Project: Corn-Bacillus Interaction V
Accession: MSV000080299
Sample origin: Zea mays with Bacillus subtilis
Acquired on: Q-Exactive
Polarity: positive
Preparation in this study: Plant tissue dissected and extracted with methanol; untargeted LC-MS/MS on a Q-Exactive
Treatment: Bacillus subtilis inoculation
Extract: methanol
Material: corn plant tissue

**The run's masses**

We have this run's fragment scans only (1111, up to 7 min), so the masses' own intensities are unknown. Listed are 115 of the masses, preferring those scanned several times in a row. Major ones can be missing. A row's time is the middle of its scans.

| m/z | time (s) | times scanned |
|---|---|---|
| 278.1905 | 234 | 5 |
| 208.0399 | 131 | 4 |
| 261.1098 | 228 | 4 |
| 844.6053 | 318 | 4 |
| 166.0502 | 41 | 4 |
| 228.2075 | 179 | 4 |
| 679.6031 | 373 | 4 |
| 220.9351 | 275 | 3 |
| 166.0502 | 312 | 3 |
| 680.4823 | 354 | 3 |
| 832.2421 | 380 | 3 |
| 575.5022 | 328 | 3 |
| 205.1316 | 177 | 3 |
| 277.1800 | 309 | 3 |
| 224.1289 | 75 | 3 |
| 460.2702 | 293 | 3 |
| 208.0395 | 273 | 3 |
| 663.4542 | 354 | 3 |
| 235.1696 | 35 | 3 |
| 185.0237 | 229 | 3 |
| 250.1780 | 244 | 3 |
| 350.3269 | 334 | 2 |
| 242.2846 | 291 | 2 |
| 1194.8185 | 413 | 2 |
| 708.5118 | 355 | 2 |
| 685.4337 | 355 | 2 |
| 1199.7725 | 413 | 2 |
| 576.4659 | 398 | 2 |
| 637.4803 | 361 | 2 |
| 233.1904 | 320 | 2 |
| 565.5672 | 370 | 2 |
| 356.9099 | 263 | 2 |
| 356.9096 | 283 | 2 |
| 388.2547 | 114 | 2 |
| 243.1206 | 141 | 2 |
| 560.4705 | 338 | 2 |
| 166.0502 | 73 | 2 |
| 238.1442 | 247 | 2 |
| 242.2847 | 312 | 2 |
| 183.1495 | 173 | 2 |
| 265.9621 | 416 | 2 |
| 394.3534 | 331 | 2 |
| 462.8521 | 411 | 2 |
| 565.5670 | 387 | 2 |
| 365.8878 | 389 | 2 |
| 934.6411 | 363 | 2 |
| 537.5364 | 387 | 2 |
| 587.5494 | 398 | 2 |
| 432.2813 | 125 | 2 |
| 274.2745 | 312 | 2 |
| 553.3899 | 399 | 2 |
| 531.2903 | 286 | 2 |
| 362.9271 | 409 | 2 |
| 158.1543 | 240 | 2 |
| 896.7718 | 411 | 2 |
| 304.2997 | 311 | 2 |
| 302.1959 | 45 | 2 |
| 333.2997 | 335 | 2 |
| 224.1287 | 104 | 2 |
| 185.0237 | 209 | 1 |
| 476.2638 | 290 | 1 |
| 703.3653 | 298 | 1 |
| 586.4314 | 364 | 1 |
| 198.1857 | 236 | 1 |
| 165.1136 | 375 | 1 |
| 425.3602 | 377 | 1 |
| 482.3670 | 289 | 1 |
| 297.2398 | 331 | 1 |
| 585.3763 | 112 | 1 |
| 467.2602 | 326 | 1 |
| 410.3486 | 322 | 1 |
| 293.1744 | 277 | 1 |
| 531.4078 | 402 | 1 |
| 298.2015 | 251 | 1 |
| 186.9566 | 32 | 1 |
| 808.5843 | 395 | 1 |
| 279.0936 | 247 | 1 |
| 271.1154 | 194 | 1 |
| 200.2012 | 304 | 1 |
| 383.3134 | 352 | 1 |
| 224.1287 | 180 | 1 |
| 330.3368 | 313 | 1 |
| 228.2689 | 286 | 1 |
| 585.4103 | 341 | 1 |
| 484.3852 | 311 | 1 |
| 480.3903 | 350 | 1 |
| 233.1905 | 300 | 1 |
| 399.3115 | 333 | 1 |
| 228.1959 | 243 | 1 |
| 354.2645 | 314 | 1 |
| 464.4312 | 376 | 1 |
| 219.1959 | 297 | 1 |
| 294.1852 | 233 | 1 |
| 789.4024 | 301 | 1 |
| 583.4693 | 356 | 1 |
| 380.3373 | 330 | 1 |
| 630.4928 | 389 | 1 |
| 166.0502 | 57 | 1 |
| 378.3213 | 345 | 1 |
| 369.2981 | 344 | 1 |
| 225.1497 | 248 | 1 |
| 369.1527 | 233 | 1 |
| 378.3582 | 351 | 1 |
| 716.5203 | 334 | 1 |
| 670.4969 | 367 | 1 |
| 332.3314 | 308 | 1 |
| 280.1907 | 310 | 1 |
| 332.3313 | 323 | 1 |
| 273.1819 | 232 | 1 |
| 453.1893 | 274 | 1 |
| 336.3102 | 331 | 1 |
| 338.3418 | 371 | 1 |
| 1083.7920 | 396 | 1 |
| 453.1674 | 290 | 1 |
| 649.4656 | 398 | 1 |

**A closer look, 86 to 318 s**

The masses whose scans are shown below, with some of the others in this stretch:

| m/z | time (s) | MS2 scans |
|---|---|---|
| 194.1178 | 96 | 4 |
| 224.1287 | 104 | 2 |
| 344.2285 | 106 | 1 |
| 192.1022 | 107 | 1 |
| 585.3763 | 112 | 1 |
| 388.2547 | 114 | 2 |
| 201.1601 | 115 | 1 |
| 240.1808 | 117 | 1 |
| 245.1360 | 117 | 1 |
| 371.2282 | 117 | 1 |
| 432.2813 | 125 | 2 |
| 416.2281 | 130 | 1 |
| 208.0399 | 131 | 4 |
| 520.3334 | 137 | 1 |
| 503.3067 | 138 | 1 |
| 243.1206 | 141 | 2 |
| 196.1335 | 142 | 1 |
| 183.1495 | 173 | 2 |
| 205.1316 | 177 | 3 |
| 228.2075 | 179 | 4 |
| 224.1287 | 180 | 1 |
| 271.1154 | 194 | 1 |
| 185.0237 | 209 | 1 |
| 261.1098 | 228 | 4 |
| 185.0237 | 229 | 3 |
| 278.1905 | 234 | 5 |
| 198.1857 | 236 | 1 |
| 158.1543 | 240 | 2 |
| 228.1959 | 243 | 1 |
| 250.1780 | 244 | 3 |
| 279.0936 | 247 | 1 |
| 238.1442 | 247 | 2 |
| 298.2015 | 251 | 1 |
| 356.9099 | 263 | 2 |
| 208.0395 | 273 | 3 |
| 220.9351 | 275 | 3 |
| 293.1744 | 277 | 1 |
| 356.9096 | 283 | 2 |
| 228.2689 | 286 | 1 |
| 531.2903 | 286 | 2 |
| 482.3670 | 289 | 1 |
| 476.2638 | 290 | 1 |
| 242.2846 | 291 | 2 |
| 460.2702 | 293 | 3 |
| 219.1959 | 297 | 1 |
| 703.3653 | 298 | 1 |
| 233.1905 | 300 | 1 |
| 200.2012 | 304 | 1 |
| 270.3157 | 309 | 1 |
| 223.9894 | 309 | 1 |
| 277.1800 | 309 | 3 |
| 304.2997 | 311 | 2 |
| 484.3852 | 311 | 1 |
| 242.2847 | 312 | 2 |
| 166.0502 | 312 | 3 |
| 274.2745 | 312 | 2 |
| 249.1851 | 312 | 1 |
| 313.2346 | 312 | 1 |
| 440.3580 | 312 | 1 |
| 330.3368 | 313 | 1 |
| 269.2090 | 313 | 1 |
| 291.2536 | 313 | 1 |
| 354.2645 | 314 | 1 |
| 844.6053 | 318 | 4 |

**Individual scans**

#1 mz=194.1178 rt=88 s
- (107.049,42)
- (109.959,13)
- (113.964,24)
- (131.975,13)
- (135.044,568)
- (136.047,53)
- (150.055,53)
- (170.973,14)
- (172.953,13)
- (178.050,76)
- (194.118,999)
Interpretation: Composition C11H16NO2+; not identified further.
Assigned peaks:
- 194.118: precursor
- 150.055: C8H8NO2+ (loss of C3H8)
- 135.044: C8H7O2+ (loss of C3H9N)
- 107.049: C7H7O+ (loss of C4H9NO)

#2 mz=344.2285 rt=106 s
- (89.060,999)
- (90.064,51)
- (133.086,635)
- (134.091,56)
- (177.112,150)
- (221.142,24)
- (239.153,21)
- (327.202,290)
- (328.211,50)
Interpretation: heptaethylene glycol, OCCOCCOCCOCCOCCOCCOCCO; C14H30O8, [M+NH4]+. No standard was run. Likely class: Organooxygen compounds.
Structure candidates for C14H30O8 [M+NH4]+, most likely first:
- 96% heptaethylene glycol, OCCOCCOCCOCCOCCOCCOCCO
- 4% other
Assigned peaks:
- 327.202: C14H31O8+ (loss of NH3)
- 177.112: C8H17O4+ from *CCOCCOCCOCCO
- 133.086: C6H13O3+ from *CCOCCOCCO
- 89.060: C4H9O2+ from *CCOCCO

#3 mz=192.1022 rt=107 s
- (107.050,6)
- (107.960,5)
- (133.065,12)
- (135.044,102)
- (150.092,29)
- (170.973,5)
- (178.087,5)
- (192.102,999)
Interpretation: Composition C11H14NO2+; not identified further.
Assigned peaks:
- 192.102: precursor
- 178.087: C10H12NO2+ (loss of CH2)
- 150.092: C9H12NO+ (loss of C2H2O)
- 135.044: C8H7O2+ (loss of C3H7N)
- 133.065: C9H9O+ (loss of C2H5NO)

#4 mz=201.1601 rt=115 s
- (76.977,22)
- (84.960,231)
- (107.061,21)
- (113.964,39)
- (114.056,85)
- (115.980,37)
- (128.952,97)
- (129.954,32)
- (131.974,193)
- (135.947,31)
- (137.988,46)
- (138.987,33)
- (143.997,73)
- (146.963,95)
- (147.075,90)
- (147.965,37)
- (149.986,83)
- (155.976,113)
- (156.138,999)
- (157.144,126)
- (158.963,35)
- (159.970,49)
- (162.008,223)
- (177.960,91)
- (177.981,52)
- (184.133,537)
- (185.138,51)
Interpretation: Composition C10H21N2O2+; not identified further.
Assigned peaks:
- 184.133: C10H18NO2+ (loss of NH3)
- 156.138: C9H18NO+ (loss of CH3NO)
- 114.056: C5H8NO2+ (loss of C5H13N)

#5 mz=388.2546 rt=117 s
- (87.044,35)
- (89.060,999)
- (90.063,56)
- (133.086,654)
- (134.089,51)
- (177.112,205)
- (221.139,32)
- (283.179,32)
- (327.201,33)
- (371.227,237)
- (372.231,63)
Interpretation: Octaethylene glycol, OCCOCCOCCOCCOCCOCCOCCOCCO; C16H34O9, [M+NH4]+. No standard was run. Likely class: Organooxygen compounds.
Structure candidates for C16H34O9 [M+NH4]+, most likely first:
- 90% Octaethylene glycol, OCCOCCOCCOCCOCCOCCOCCOCCO
- 10% other
Assigned peaks:
- 371.227: C16H35O9+ (loss of NH3)
- 177.112: C8H17O4+ from *CCOCCOCCOCCO
- 133.086: C6H13O3+ from *CCOCCOCCO
- 89.060: C4H9O2+ from *CCOCCO

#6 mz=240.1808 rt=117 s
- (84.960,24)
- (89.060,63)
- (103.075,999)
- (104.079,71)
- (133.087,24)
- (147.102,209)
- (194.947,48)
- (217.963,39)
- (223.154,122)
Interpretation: Tetraglyme, COCCOCCOCCOCCOC; C10H22O5, [M+NH4]+. No standard was run.
Structure candidates for C10H22O5 [M+NH4]+, most likely first:
- 96% Tetraglyme, COCCOCCOCCOCCOC
- 4% other
Assigned peaks:
- 223.154: C10H23O5+ (loss of NH3)
- 147.102: C7H15O3+ from *CCOCCOCCOC
- 103.075: C5H11O2+ from *CCOCCOC
- 89.060: C4H9O2+ from *COCCOC

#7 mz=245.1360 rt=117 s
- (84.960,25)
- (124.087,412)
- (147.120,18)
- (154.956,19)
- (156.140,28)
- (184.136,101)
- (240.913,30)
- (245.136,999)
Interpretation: Comes out with scan 6, and together they fit one molecule, C10H22O5, as [M+NH4]+ there and [M+Na]+ here. Tetraglyme, COCCOCCOCCOCCOC; C10H22O5, [M+Na]+. No standard was run. Another ion of the same compound would help confirm this.

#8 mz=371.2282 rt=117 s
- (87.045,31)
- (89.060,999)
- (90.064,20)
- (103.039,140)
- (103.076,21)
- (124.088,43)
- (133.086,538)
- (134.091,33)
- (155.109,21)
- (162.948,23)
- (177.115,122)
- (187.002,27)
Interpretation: Appears at about the same time as scan 5, and together they fit one molecule, C16H34O9, as [M+NH4]+ there and [M+H]+ here. Octaethylene glycol, OCCOCCOCCOCCOCCOCCOCCOCCO; C16H34O9, [M+H]+. No standard was run. Likely class: Organooxygen compounds.
Structure candidates for C16H34O9 [M+H]+, most likely first:
- 90% Octaethylene glycol, OCCOCCOCCOCCOCCOCCOCCOCCO
- 10% other
Assigned peaks:
- 133.086: C6H13O3+ from *CCOCCOCCO
- 103.039: C4H7O3+
- 89.060: C4H9O2+ from *CCOCCO

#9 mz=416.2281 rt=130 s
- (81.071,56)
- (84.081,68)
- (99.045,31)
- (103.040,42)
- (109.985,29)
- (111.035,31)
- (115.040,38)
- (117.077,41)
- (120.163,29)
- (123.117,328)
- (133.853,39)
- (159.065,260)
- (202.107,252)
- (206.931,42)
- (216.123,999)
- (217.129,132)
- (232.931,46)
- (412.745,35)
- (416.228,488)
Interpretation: C20H34NO8+; most likely C20H33NO8 as [M+H]+. No structure assigned.
Assigned peaks:
- 416.228: precursor
- 216.123: C10H18NO4+
- 202.107: C9H16NO4+
- 159.065: C7H11O4+
- 123.117: C9H15+
- 103.040: C4H7O3+
- 84.081: C5H10N+
- 81.071: C6H9+

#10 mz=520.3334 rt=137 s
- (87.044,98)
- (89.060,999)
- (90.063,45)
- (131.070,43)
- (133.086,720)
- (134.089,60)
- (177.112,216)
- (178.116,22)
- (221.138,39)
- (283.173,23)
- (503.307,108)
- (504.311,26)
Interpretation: Neutral formula C22H46O12 ([M+NH4]+); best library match undecaethylene glycol, SMILES OCCOCCOCCOCCOCCOCCOCCOCCOCCOCCOCCO.
Assigned peaks:
- 503.307: C22H47O12+ (loss of NH3)
- 221.138: C10H21O5+ from *CCOCCOCCOCCOCCO
- 177.112: C8H17O4+ from *CCOCCOCCOCCO
- 133.086: C6H13O3+ from *CCOCCOCCO
- 131.070: C6H11O3+
- 89.060: C4H9O2+ from *CCOCCO
- 87.044: C4H7O2+

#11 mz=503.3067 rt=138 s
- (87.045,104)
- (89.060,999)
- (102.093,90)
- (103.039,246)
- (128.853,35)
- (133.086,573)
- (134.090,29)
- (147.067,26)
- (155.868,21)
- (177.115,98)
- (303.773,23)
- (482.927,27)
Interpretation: Appears at about the same time as scan 10, and together they fit one molecule, C22H46O12, as [M+NH4]+ there and [M+H]+ here. [M+H]+ of C22H46O12. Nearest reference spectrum undecaethylene glycol, C(O)COCCOCCOCCOCCOCCOCCOCCOCCOCCOCCO; the fit is partial, so an isomer is as likely.
Assigned peaks:
- 133.086: C6H13O3+
- 89.060: C4H9O2+
- 87.045: C4H7O2+

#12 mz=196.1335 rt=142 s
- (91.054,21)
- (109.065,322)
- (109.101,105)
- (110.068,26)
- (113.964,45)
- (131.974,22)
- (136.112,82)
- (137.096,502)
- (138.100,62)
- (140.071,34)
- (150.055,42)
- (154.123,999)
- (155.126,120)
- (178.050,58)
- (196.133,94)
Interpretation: Composition C11H18NO2+; not identified further.
Assigned peaks:
- 196.133: precursor
- 154.123: C9H16NO+ (loss of C2H2O)
- 137.096: C9H13O+ (loss of C2H5NO)
- 136.112: C9H14N+ (loss of C2H4O2)
- 109.101: C8H13+ (loss of C3H5NO2)
- 109.065: C7H9O+ (loss of C4H9NO)

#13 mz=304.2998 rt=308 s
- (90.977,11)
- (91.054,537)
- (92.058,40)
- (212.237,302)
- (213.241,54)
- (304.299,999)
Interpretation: [M]+ of C21H38N; a weak lead is Benzododecinium, CCCCCCCCCCCC[N+](C)(C)Cc1ccccc1 or something close to it.
Assigned peaks:
- 304.299: precursor
- 212.237: C14H30N+ (loss of C7H8)
- 91.054: C7H7+

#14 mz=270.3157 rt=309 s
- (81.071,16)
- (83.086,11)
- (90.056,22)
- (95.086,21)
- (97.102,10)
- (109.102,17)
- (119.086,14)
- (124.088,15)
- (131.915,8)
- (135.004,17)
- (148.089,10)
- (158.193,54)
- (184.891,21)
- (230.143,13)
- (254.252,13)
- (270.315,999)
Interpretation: Composition C18H40N+; not identified further. This scan alone may not settle the call.

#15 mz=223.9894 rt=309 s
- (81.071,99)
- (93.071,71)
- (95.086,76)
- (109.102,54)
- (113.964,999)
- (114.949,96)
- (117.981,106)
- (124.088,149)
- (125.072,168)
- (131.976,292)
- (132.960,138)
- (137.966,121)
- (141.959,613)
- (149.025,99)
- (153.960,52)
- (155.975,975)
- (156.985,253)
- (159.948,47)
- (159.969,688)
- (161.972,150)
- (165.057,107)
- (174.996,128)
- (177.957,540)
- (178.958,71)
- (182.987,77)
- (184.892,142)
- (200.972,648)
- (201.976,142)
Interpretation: Likely inorganic or metal-containing ion.

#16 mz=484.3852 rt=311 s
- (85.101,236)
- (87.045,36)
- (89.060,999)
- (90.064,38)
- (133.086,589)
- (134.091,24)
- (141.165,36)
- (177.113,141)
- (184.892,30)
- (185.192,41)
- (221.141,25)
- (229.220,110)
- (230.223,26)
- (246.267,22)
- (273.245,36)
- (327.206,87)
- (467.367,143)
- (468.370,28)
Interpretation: [M+NH4]+ of C24H50O8; a weak lead is CCCCCCCCCCOCCOCCOCCOCCOCCOCCOCCO or something close to it.
Assigned peaks:
- 177.113: C8H17O4+
- 133.086: C6H13O3+
- 89.060: C4H9O2+
- 85.101: C6H13+

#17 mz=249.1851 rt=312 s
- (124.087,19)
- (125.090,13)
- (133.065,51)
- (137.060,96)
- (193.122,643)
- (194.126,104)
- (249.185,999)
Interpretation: Likely 3',5'-Bis(tert-butyl)-4'-hydroxyacetophenone, CC(=O)c1cc(C(C)(C)C)c(O)c(C(C)(C)C)c1 (C16H24O2, [M+H]+).
Structure candidates for C16H24O2 [M+H]+, most likely first:
- 86% 3',5'-Bis(tert-butyl)-4'-hydroxyacetophenone, CC(=O)c1cc(C(C)(C)C)c(O)c(C(C)(C)C)c1
- 4% 1-(3,5-dibutyl-4-hydroxyphenyl)ethanone, CCCCc1cc(C(C)=O)cc(CCCC)c1O
- 10% other
Assigned peaks:
- 249.185: precursor
- 193.122: C12H17O2+ from *c1cc(C(C)=O)cc(C(C)(C)C)c1O
- 137.060: C8H9O2+
- 133.065: C9H9O+

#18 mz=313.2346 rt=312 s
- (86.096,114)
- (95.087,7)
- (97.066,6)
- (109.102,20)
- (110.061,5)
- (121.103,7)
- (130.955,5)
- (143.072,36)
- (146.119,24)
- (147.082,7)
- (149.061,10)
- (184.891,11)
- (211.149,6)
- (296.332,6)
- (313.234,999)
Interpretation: Formula: undetermined. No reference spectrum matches.

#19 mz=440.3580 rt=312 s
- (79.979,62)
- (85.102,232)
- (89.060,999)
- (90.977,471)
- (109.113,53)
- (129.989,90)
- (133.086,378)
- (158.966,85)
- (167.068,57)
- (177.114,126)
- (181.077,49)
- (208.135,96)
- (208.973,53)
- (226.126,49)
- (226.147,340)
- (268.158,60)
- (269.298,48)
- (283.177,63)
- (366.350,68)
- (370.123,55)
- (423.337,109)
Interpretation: [M+NH4]+ of C22H46O7; a weak lead is CCCCCCCCCCOCCOCCOCCOCCOCCOCCO or something close to it.
Assigned peaks:
- 283.177: C12H27O7+
- 133.086: C6H13O3+
- 89.060: C4H9O2+
- 85.102: C6H13+

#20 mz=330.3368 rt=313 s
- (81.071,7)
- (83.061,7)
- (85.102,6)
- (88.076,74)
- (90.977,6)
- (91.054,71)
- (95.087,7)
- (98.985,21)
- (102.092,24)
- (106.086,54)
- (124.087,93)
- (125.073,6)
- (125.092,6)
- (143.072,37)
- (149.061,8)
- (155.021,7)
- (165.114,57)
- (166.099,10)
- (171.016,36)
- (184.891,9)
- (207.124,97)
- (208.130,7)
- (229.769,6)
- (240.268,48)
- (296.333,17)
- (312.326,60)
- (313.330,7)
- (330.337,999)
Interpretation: Composition C20H44NO2+; not identified further. This scan alone may not settle the call.

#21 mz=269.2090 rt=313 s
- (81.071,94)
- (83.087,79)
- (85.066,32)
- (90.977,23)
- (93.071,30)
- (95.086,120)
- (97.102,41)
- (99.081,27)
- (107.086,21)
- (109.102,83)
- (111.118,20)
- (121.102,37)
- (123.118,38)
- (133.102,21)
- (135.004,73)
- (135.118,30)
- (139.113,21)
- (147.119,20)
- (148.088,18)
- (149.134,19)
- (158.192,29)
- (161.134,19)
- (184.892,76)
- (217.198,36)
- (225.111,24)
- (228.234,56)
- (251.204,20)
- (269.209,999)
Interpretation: Formula: undetermined. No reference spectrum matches.

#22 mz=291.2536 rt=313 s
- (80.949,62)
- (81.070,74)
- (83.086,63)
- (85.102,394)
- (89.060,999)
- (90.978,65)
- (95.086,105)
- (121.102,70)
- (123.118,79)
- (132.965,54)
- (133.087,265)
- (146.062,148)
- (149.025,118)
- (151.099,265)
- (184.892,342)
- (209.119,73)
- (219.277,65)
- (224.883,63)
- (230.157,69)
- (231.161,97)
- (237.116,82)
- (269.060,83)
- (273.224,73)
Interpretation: [M+H]+ of C16H34O4; a weak lead is 2-[2-(2-decoxyethoxy)ethoxy]ethanol, CCCCCCCCCCOCCOCCOCCO or something close to it. Likely class: Organooxygen compounds.
Assigned peaks:
- 123.118: C9H15+
- 121.102: C9H13+
- 95.086: C7H11+
- 85.102: C6H13+
- 83.086: C6H11+
- 81.070: C6H9+

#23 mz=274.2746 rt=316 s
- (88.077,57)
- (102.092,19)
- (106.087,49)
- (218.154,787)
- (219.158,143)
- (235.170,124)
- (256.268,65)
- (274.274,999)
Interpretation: Composition C16H36NO2+; not identified further. Much of the strong signal is not assigned to this ion.

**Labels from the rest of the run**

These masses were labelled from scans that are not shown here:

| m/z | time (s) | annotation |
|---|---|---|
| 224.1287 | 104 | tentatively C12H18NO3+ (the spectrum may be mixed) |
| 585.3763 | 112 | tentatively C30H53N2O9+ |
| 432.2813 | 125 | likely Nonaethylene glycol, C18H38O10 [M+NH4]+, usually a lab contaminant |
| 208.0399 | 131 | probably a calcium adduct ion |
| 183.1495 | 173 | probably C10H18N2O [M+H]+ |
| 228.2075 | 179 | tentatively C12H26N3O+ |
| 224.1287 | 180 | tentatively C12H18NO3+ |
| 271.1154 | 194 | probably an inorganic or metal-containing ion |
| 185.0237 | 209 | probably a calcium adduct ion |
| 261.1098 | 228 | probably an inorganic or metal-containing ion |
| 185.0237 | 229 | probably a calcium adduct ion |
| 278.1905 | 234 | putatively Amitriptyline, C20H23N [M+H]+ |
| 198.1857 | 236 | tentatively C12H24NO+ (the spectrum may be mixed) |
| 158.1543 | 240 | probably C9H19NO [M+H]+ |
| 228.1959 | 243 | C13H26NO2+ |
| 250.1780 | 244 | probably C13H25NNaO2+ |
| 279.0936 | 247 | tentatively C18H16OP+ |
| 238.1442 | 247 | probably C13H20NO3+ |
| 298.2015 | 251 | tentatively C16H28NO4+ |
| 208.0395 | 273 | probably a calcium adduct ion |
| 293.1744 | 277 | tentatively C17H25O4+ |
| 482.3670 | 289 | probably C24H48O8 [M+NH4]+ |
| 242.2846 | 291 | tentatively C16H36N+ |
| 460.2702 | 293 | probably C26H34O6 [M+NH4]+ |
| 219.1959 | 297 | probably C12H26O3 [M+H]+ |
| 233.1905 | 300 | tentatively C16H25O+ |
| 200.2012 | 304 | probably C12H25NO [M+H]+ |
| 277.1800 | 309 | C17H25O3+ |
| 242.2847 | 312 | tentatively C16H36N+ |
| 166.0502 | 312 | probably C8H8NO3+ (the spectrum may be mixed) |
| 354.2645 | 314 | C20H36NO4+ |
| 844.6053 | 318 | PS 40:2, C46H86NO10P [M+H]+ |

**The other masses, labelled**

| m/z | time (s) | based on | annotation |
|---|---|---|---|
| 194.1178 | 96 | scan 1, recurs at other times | C11H16NO2+ (perhaps background, or a peak's tail) |
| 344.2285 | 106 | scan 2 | heptaethylene glycol, C14H30O8 [M+NH4]+, usually a lab contaminant |
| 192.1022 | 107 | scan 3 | C11H14NO2+ |
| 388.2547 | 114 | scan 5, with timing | probably [M+NH4]+ of the molecule that gives 371.2282 (Octaethylene glycol), usually a lab contaminant |
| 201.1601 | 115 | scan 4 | C10H21N2O2+ |
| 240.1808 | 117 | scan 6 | Tetraglyme, C10H22O5 [M+NH4]+, usually a lab contaminant |
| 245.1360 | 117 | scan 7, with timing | probably [M+Na]+ of the molecule that gives 240.1808 (Tetraglyme), usually a lab contaminant |
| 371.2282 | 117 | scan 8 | Octaethylene glycol, C16H34O9 [M+H]+, usually a lab contaminant |
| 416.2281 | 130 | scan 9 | probably C20H33NO8 [M+H]+ |
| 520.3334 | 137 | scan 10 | putatively undecaethylene glycol, C22H46O12 [M+NH4]+, usually a lab contaminant |
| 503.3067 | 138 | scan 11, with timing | probably [M+H]+ of the molecule that gives 520.3334 (putatively undecaethylene glycol), usually a lab contaminant |
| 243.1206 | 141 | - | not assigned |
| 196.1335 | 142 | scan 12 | C11H18NO2+ |
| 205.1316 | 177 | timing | probably [M+Na]+ of the molecule that gives 183.1495 (C10H18N2O) |
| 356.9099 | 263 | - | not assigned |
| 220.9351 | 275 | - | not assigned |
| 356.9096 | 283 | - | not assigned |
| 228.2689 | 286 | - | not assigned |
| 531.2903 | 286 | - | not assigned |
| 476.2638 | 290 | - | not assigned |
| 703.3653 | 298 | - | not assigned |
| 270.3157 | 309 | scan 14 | probably C18H40N+ |
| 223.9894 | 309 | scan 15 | probably an inorganic or metal-containing ion |
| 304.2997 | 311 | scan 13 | tentatively Benzododecinium or an isomer, C21H38N [M]+, usually a lab contaminant |
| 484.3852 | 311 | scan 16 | tentatively CCCCCCCCCCOCCOCCOCCOCCOCCOCCOCCO or an isomer, C24H50O8 [M+NH4]+, usually a lab contaminant |
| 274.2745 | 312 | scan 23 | probably C16H36NO2+ (the spectrum may be mixed) |
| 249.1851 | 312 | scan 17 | likely 3',5'-Bis(tert-butyl)-4'-hydroxyacetophenone, C16H24O2 [M+H]+, usually a lab contaminant |
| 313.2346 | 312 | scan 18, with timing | probably [M+Na]+ of the molecule that gives 291.2536 (tentatively 2-[2-(2-decoxyethoxy)ethoxy]ethanol or an isomer), usually a lab contaminant |
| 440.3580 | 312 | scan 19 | tentatively CCCCCCCCCCOCCOCCOCCOCCOCCOCCO or an isomer, C22H46O7 [M+NH4]+, usually a lab contaminant |
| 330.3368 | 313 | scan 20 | probably C20H44NO2+ |
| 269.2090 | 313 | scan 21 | not assigned |
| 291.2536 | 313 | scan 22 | tentatively 2-[2-(2-decoxyethoxy)ethoxy]ethanol or an isomer, C16H34O4 [M+H]+, usually a lab contaminant |

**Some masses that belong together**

- At 117 s, 2 masses probably come from one molecule, Tetraglyme (C10H22O5), usually a lab contaminant: 240.1808 [M+NH4]+ and 245.1360 [M+Na]+.
- At 117 s, 2 masses probably come from one molecule, Octaethylene glycol (C16H34O9), usually a lab contaminant: 371.2282 [M+H]+ and 388.2547 [M+NH4]+.
- At 137 s, 2 masses probably come from one molecule, putatively undecaethylene glycol (C22H46O12), usually a lab contaminant: 520.3334 [M+NH4]+ and 503.3067 [M+H]+.
- At 173 s, 2 masses probably come from one molecule, C10H18N2O: 183.1495 [M+H]+ and 205.1316 [M+Na]+.
- At 313 s, 2 masses probably come from one molecule, tentatively 2-[2-(2-decoxyethoxy)ethoxy]ethanol or an isomer (C16H34O4), usually a lab contaminant: 291.2536 [M+H]+ and 313.2346 [M+Na]+.